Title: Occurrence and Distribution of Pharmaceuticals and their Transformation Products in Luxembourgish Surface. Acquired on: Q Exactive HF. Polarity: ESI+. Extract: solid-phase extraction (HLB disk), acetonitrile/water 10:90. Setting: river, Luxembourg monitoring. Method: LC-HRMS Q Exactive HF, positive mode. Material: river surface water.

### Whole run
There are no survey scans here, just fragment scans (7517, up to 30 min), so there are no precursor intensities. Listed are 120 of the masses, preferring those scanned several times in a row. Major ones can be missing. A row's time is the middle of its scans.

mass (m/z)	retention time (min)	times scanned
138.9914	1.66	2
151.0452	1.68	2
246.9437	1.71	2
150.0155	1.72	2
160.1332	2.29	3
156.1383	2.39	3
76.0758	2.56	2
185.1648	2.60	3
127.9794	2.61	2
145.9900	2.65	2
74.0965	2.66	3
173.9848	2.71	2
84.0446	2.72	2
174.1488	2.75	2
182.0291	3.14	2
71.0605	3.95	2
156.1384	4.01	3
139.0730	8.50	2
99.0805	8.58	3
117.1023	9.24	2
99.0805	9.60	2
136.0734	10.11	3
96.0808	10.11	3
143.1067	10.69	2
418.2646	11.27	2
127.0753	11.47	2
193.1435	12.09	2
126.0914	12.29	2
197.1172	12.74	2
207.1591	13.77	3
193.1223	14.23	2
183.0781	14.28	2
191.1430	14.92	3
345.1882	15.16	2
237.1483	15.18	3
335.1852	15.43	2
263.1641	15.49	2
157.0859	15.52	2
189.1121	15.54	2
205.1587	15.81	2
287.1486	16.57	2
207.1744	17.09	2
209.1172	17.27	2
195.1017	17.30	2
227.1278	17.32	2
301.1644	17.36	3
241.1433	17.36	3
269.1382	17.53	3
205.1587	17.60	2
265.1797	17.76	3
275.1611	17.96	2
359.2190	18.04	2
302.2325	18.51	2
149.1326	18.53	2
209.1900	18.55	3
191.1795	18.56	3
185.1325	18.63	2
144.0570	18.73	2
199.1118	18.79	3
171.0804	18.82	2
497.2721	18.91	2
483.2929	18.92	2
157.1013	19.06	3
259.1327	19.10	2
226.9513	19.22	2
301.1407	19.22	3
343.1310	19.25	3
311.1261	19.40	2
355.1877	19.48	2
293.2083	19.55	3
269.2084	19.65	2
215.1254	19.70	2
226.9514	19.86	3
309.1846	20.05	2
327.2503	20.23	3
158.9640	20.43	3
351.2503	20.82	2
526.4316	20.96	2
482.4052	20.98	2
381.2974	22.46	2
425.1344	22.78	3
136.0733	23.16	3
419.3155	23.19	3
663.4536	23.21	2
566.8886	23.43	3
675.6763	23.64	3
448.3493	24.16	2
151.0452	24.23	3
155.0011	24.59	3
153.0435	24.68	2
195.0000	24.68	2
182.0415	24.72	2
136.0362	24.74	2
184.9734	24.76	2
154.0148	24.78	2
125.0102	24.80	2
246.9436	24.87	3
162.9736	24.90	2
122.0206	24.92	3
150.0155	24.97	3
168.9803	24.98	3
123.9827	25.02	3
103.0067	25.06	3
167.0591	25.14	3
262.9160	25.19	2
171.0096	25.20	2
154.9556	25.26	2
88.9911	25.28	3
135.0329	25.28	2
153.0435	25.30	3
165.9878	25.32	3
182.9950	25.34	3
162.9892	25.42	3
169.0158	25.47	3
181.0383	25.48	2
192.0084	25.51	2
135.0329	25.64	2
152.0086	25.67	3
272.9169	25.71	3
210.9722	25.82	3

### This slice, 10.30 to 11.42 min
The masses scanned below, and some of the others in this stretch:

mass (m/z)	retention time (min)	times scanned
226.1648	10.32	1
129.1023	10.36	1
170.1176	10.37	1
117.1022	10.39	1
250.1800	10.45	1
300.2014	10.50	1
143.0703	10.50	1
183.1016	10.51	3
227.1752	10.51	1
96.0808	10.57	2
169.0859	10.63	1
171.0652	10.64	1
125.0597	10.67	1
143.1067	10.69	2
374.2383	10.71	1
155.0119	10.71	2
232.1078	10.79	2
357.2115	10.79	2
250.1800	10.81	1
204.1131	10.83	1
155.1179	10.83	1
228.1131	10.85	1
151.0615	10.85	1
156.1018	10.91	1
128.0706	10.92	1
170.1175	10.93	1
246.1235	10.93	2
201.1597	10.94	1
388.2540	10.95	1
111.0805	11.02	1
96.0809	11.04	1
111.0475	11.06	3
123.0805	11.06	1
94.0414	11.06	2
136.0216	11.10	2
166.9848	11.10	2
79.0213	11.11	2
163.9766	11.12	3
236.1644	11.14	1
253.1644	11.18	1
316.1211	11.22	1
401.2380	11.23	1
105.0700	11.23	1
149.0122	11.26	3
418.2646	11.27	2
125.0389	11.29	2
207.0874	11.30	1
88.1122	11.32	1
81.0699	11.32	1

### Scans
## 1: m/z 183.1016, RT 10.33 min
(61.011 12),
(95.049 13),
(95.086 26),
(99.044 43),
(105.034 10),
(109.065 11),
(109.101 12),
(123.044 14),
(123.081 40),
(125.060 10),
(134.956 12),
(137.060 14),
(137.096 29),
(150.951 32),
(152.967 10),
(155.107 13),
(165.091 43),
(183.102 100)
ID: Composition C10H15O3+; not identified further. Confidence 0.99.
Peak formulas, by exact mass:
183.102: precursor
165.091: C10H13O2+
155.107: C9H15O2+
137.096: C9H13O+
137.060: C8H9O2+
125.060: C7H9O2+
123.081: C8H11O+
123.044: C7H7O2+
109.101: C8H13+
109.065: C7H9O+
105.034: C7H5O+
99.044: C5H7O2+
95.086: C7H11+
95.049: C6H7O+

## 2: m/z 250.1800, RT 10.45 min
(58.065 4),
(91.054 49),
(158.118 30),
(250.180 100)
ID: C15H24NO2+; most likely C15H24NO2 as [M]+. No structure assigned. Confidence 0.91.
Peak formulas, by exact mass:
250.180: precursor
158.118: C8H16NO2+
91.054: C7H7+
58.065: C3H8N+
Structure candidates, most likely first:
C[N+](C)(CCCCCC(=O)O)Cc1ccccc1 as [M]+ (in silico) (21%)
8-(benzylamino)octanoic acid, O=C(O)CCCCCCCNCc1ccccc1 as [M+H]+ (3%)
something else (76%)

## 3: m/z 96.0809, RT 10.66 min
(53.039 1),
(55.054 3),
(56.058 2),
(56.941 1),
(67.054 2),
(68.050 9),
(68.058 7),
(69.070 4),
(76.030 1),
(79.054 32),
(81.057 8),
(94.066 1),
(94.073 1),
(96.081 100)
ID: Composition C6H10N+; not identified further. Confidence 1.00.
Peak formulas, by exact mass:
79.054: C6H7+
69.070: C5H9+
68.050: C4H6N+
67.054: C5H7+
55.054: C4H7+

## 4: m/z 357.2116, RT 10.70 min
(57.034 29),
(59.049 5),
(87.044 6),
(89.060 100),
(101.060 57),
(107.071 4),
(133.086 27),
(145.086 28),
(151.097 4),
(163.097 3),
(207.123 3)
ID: C15H33O9+; most likely C15H32O9 as [M+H]+. No structure assigned. Confidence 0.99. Likely class: Glycerolipids.
Peak formulas, by exact mass:
145.086: C7H13O3+
133.086: C6H13O3+
107.071: C4H11O3+
101.060: C5H9O2+
89.060: C4H9O2+
87.044: C4H7O2+
59.049: C3H7O+
57.034: C3H5O+
Structure candidates for C15H32O9 [M+H]+, most likely first:
1,3-bis[2-[2-(2-hydroxyethoxy)ethoxy]ethoxy]propan-2-ol, OCCOCCOCCOCC(O)COCCOCCOCCO (16%)
something else (84%)

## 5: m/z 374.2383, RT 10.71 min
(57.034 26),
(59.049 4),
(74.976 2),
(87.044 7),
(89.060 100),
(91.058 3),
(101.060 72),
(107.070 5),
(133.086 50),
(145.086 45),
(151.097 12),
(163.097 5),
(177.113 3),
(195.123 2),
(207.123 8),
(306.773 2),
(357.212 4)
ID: Comes out with scan 4, and the two masses fit one molecule, C15H32O9, as [M+H]+ there and [M+NH4]+ here. [M+NH4]+ of C15H32O9; a weak lead is 1,3-bis[2-[2-(2-hydroxyethoxy)ethoxy]ethoxy]propan-2-ol, OCCOCCOCCOCC(O)COCCOCCOCCO or something close to it. Confidence 0.51.
Peak formulas, by exact mass:
163.097: C7H15O4+
151.097: C6H15O4+
145.086: C7H13O3+
133.086: C6H13O3+
107.070: C4H11O3+
101.060: C5H9O2+
89.060: C4H9O2+
87.044: C4H7O2+
57.034: C3H5O+
Structure candidates for C15H32O9 [M+NH4]+, most likely first:
1,3-bis[2-[2-(2-hydroxyethoxy)ethoxy]ethoxy]propan-2-ol, OCCOCCOCCOCC(O)COCCOCCOCCO (32%)
OCCOCCOCC(COCCOCCO)OCCOCCO (7%)
OCCOCCOCCOCCOCCOCCOCC(O)CO (4%)
something else (57%)

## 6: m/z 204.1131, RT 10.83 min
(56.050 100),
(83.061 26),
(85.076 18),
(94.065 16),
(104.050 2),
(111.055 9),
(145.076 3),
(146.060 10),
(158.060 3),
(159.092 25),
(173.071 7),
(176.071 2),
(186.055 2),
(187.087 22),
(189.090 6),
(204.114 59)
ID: [M+H]+, C11H13N3O, Cc1c(N)c(=O)n(-c2ccccc2)n1C, 4-Aminoantipyrine [level 2].
Peak formulas, by exact mass:
204.114: precursor
187.087: C11H11N2O+
173.071: C10H9N2O+
159.092: C10H11N2+
158.060: C10H8NO+
146.060: C9H8NO+
145.076: C9H9N2+
111.055: C5H7N2O+
104.050: C7H6N+
94.065: C6H8N+
85.076: C4H9N2+
83.061: C4H7N2+
56.050: C3H6N+

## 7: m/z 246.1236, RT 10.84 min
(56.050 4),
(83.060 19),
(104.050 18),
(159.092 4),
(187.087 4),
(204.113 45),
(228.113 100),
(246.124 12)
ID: 4-Acetamidoantipyrine, C13H15N3O2, [M+H]+, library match (level 2). SMILES CC(=O)Nc1c(C)n(C)n(-c2ccccc2)c1=O.
Peak formulas, by exact mass:
246.124: precursor
228.113: C13H14N3O+
204.113: C11H14N3O+
187.087: C11H11N2O+
159.092: C10H11N2+
104.050: C7H6N+
83.060: C4H7N2+
56.050: C3H6N+

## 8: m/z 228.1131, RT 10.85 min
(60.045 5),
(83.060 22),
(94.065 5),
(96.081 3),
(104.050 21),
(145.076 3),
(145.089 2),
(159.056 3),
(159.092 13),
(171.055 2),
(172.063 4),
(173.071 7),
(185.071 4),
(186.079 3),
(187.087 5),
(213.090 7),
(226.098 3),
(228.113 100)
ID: Composition C13H14N3O+; not identified further. Confidence 1.00.
Peak formulas, by exact mass:
228.113: precursor
213.090: C12H11N3O+•
187.087: C11H11N2O+
186.079: C11H10N2O+•
185.071: C11H9N2O+
173.071: C10H9N2O+
172.063: C10H8N2O+•
171.055: C10H7N2O+
159.092: C10H11N2+
159.056: C9H7N2O+
145.089: C10H11N+•
145.076: C9H9N2+
104.050: C7H6N+
96.081: C6H10N+
94.065: C6H8N+
83.060: C4H7N2+
60.045: C2H6NO+

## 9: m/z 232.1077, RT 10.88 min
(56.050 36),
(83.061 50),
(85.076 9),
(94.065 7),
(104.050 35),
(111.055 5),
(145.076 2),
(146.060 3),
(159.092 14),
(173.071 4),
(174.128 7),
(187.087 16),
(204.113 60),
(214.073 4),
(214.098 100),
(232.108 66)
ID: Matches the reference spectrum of 4-Formylaminoantipyrine. Formula C12H13N3O2, ion [M+H]+, structure Cc1c(NC=O)c(=O)n(-c2ccccc2)n1C.
Peak formulas, by exact mass:
232.108: precursor
214.098: C12H12N3O+
204.113: C11H14N3O+
187.087: C11H11N2O+
173.071: C10H9N2O+
159.092: C10H11N2+
146.060: C9H8NO+
145.076: C9H9N2+
111.055: C5H7N2O+
104.050: C7H6N+
94.065: C6H8N+
85.076: C4H9N2+
83.061: C4H7N2+
56.050: C3H6N+

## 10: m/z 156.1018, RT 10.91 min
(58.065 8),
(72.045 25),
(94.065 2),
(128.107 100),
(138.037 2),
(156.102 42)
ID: Composition C8H14NO2+; not identified further. Confidence 1.00.
Peak formulas, by exact mass:
156.102: precursor
128.107: C7H14NO+
72.045: C3H6NO+
58.065: C3H8N+

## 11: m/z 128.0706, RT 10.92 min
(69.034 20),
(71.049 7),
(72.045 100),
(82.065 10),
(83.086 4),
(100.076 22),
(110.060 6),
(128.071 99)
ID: Composition C6H10NO2+; not identified further. Confidence 0.99.
Peak formulas, by exact mass:
128.071: precursor
110.060: C6H8NO+
100.076: C5H10NO+
82.065: C5H8N+
72.045: C3H6NO+
71.049: C4H7O+
69.034: C4H5O+

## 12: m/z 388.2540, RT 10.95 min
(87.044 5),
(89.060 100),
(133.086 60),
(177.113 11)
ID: Octaethylene glycol, OCCOCCOCCOCCOCCOCCOCCOCCO or a close isomer (C16H34O9, [M+NH4]+). Confidence 0.93.
Peak formulas, by exact mass:
177.113: C8H17O4+
133.086: C6H13O3+
89.060: C4H9O2+
87.044: C4H7O2+
Structure candidates for C16H34O9 [M+NH4]+, most likely first:
Octaethylene glycol, OCCOCCOCCOCCOCCOCCOCCOCCO (46%)
something else (54%)

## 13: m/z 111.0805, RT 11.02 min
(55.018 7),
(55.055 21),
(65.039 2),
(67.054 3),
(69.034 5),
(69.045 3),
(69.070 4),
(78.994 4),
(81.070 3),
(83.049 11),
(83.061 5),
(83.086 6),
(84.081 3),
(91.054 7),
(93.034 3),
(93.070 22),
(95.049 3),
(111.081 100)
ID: Level 4: C7H11O+.
Peak formulas, by exact mass:
111.081: precursor
95.049: C6H7O+
93.070: C7H9+
83.086: C6H11+
83.049: C5H7O+
81.070: C6H9+
69.070: C5H9+
69.034: C4H5O+
67.054: C5H7+
65.039: C5H5+
55.055: C4H7+
55.018: C3H3O+

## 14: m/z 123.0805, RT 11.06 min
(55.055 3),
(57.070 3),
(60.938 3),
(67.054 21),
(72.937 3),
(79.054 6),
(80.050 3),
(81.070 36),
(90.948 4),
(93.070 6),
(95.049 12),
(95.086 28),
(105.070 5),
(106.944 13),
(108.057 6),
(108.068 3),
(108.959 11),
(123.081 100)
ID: C8H11O+; most likely C8H10O as [M+H]+. No structure assigned. Confidence 0.95. Likely class: Phenols.
Peak formulas, by exact mass:
123.081: precursor
108.057: C7H8O+•
105.070: C8H9+
95.086: C7H11+
95.049: C6H7O+
93.070: C7H9+
81.070: C6H9+
79.054: C6H7+
67.054: C5H7+
57.070: C4H9+
55.055: C4H7+
Structure candidates for C8H10O [M+H]+, most likely first:
3,4-Xylenol, Cc1ccc(O)cc1C (6%)
2-Methylbenzyl alcohol, Cc1ccccc1CO (4%)
2,4-dimethylphenol, Cc1ccc(O)c(C)c1 (4%)
4-Ethylphenol, CCc1ccc(O)cc1 (4%)
2,6-Xylenol, Cc1cccc(C)c1O (4%)
something else (78%)

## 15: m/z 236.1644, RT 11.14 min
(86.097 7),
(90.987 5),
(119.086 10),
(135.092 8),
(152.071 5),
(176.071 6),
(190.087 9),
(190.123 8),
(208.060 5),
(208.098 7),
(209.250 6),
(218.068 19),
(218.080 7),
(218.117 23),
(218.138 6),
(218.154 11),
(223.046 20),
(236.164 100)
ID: Best ion formula, uncertain: C14H22NO2+.

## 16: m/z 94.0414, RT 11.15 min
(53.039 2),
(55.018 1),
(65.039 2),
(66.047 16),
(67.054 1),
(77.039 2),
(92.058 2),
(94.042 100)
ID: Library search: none. Formula: undetermined. Precursor loses CO to 66.047. By mass alone: 77.039 C6H5+, 65.039 C5H5+, 55.018 C3H3O+, 53.039 C4H5+.

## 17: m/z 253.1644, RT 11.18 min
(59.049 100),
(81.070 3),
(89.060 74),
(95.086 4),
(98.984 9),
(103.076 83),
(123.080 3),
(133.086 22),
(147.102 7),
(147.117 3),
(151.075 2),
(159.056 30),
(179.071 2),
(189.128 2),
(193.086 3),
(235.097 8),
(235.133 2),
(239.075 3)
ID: Likely 2,5,8,11,14-Pentaoxahexadecan-16-ol, COCCOCCOCCOCCOCCO (C11H24O6, [M+H]+). Confidence 0.89.
Peak formulas, by exact mass:
147.102: C7H15O3+
133.086: C6H13O3+
103.076: C5H11O2+
89.060: C4H9O2+
59.049: C3H7O+
Structure candidates for C11H24O6 [M+H]+, most likely first:
2,5,8,11,14-Pentaoxahexadecan-16-ol, COCCOCCOCCOCCOCCO (89%)
something else (11%)

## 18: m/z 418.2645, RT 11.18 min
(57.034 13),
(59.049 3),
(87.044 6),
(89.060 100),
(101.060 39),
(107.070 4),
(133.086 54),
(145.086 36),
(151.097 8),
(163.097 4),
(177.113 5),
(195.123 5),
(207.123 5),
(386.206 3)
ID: C17H40NO10+; most likely C17H36O10 as [M+NH4]+. No structure assigned. Confidence 0.98.
Peak formulas, by exact mass:
207.123: C9H19O5+
195.123: C8H19O5+
177.113: C8H17O4+
163.097: C7H15O4+
151.097: C6H15O4+
145.086: C7H13O3+
133.086: C6H13O3+
107.070: C4H11O3+
101.060: C5H9O2+
89.060: C4H9O2+
87.044: C4H7O2+
57.034: C3H5O+
Structure candidates for C17H36O10 [M+NH4]+, most likely first:
OCCOCCOCCOCCOCCOCC(O)COCCOCCO (in silico) (8%)
OCCOCCOCCOCCOCC(O)COCCOCCOCCO (in silico) (7%)
something else (85%)

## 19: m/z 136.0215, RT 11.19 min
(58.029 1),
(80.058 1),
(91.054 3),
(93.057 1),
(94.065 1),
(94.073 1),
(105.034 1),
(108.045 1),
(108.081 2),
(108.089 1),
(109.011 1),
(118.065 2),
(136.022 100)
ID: Best ion formula, uncertain: C7H6NS+.

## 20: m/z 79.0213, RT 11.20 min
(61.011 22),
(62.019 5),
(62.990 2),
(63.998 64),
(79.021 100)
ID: C2H6OS, seen as [M+H]+; assigned to Dimethyl sulfoxide, C[S+](C)[O-]. Confidence 0.90.
Peak formulas, by exact mass:
79.021: precursor
61.011: C2H5S+
Structure candidates for C2H6OS [M+H]+, most likely first:
Dimethyl sulfoxide, C[S+](C)[O-] (90%)
something else (10%)

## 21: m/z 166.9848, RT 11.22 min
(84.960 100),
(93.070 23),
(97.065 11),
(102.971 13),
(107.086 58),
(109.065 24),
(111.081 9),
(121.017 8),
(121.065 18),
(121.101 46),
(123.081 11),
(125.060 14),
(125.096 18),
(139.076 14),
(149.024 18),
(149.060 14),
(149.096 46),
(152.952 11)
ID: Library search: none. Formula: undetermined.

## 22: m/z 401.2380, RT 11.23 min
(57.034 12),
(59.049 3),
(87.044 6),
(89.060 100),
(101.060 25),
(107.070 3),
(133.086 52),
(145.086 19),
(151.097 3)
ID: Appears at about the same time as scan 18, and the two masses fit one molecule, C17H36O10, as [M+NH4]+ there and [M+H]+ here. That would make the ion C17H37O10+.
Peak formulas, by exact mass:
145.086: C7H13O3+
133.086: C6H13O3+
101.060: C5H9O2+
89.060: C4H9O2+
87.044: C4H7O2+
57.034: C3H5O+
Structure candidates for C17H36O10 [M+H]+, most likely first:
OCCOCCOCCOCCOCC(O)COCCOCCOCCO (in silico) (8%)
OCCOCCOCCOCCOCC(CO)OCCOCCOCCO (in silico) (3%)
something else (89%)

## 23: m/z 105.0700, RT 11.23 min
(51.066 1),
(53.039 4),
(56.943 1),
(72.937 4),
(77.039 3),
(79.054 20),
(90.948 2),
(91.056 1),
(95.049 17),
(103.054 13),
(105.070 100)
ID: Composition C8H9+; not identified further.

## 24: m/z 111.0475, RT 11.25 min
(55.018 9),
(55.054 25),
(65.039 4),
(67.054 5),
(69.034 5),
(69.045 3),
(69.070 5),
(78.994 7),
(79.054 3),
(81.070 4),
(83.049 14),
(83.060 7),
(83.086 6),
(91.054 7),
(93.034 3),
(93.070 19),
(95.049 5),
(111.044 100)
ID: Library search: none. Formula: undetermined.

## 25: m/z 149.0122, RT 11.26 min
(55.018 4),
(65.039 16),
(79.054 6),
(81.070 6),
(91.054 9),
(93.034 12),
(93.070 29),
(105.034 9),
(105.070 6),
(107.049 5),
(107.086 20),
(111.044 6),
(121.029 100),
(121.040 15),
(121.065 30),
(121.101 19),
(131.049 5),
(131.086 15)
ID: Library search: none. Formula: undetermined.

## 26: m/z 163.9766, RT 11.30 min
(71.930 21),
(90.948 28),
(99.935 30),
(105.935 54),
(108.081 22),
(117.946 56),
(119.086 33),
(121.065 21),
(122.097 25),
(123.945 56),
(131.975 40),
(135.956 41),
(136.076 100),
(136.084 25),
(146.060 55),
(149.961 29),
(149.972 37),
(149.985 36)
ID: Reads as inorganic or metal-containing ion. Confidence 0.80.

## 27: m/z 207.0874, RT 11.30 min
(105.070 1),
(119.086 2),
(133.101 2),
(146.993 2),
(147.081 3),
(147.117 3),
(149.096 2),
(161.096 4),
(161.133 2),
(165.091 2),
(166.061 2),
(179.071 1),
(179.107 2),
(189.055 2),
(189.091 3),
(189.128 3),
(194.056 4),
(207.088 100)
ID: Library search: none. Formula: undetermined. By mass alone: 149.096 C10H13O+, 133.101 C10H13+.

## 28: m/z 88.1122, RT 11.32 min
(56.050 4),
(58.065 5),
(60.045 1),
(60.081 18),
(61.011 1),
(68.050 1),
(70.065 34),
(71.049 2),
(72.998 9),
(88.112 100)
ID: C5H14N+; most likely C5H13N as [M+H]+. No structure assigned.

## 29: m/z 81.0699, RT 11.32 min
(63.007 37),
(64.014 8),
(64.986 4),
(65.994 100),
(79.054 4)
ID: Composition C6H9+; not identified further. Possibly formed in the source.

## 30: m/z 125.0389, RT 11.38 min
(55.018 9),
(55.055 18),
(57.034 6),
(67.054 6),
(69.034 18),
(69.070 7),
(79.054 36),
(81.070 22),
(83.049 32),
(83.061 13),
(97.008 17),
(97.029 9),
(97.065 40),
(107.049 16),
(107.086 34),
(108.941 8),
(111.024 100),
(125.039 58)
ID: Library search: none. Formula: undetermined. Precursor loses C2H4 to 97.008.

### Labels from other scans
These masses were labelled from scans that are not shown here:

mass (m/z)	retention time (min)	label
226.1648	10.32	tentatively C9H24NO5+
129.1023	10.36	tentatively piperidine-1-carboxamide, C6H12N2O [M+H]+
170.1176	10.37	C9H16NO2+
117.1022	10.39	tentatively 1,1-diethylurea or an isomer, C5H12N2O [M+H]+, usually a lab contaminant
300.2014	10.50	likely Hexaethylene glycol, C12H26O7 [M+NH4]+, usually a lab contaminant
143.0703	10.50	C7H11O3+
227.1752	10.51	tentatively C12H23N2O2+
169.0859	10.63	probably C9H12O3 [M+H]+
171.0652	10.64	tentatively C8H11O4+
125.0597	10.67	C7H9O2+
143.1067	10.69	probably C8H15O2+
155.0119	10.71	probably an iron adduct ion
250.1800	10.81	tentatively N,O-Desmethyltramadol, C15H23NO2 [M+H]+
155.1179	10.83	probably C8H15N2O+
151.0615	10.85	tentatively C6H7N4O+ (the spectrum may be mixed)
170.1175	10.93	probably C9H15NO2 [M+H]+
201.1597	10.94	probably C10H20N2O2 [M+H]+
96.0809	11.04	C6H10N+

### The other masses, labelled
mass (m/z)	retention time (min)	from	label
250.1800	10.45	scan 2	probably C15H24NO2 [M]+
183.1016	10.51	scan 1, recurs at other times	C10H15O3+ (perhaps background, or a peak's tail)
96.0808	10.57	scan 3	C6H10N+
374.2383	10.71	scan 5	tentatively 1,3-bis[2-[2-(2-hydroxyethoxy)ethoxy]ethoxy]propan-2-ol or an isomer, C15H32O9 [M+NH4]+, usually a lab contaminant
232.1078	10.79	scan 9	putatively 4-Formylaminoantipyrine, C12H13N3O2 [M+H]+
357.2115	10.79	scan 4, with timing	probably [M+H]+ of the molecule that gives 374.2383 (C15H32O9), usually a lab contaminant
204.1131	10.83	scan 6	putatively 4-Aminoantipyrine, C11H13N3O [M+H]+
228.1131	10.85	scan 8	C13H14N3O+
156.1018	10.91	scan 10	C8H14NO2+
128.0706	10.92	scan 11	C6H10NO2+
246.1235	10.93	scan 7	putatively 4-Acetamidoantipyrine, C13H15N3O2 [M+H]+
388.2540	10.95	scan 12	Octaethylene glycol or an isomer, C16H34O9 [M+NH4]+, usually a lab contaminant
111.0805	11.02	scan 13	C7H11O+
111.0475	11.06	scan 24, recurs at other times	not assigned (perhaps background, or a peak's tail)
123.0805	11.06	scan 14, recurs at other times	probably C8H10O [M+H]+ (perhaps background, or a peak's tail)
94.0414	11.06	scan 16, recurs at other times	not assigned (perhaps background, or a peak's tail)
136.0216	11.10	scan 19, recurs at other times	tentatively C7H6NS+ (perhaps background, or a peak's tail)
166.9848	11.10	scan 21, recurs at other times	not assigned (perhaps background, or a peak's tail)
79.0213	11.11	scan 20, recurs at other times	Dimethyl sulfoxide, C2H6OS [M+H]+, usually a lab contaminant (perhaps background, or a peak's tail)
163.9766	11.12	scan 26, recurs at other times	probably an inorganic or metal-containing ion (perhaps background, or a peak's tail)
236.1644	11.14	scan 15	tentatively C14H22NO2+
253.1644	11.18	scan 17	likely 2,5,8,11,14-Pentaoxahexadecan-16-ol, C11H24O6 [M+H]+, usually a lab contaminant
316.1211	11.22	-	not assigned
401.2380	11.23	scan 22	probably C17H36O10 [M+H]+
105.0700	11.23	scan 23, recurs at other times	probably C8H9+ (perhaps background, or a peak's tail)
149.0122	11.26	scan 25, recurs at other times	not assigned (perhaps background, or a peak's tail)
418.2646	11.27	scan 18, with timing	probably [M+NH4]+ of the molecule that gives 401.2380 (C17H36O10)
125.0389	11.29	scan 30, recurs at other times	not assigned (perhaps background, or a peak's tail)
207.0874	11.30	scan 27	not assigned
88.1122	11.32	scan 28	probably C5H13N [M+H]+
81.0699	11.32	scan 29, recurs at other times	probably C6H9+ (perhaps background, or a peak's tail)

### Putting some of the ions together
- At 10.71 min, 2 masses probably come from one molecule, tentatively 1,3-bis[2-[2-(2-hydroxyethoxy)ethoxy]ethoxy]propan-2-ol or an isomer (C15H32O9), usually a lab contaminant: 374.2383 [M+NH4]+ and 357.2115 [M+H]+.
- At 11.23 min, 2 masses probably come from one molecule, C17H36O10: 401.2380 [M+H]+ and 418.2646 [M+NH4]+.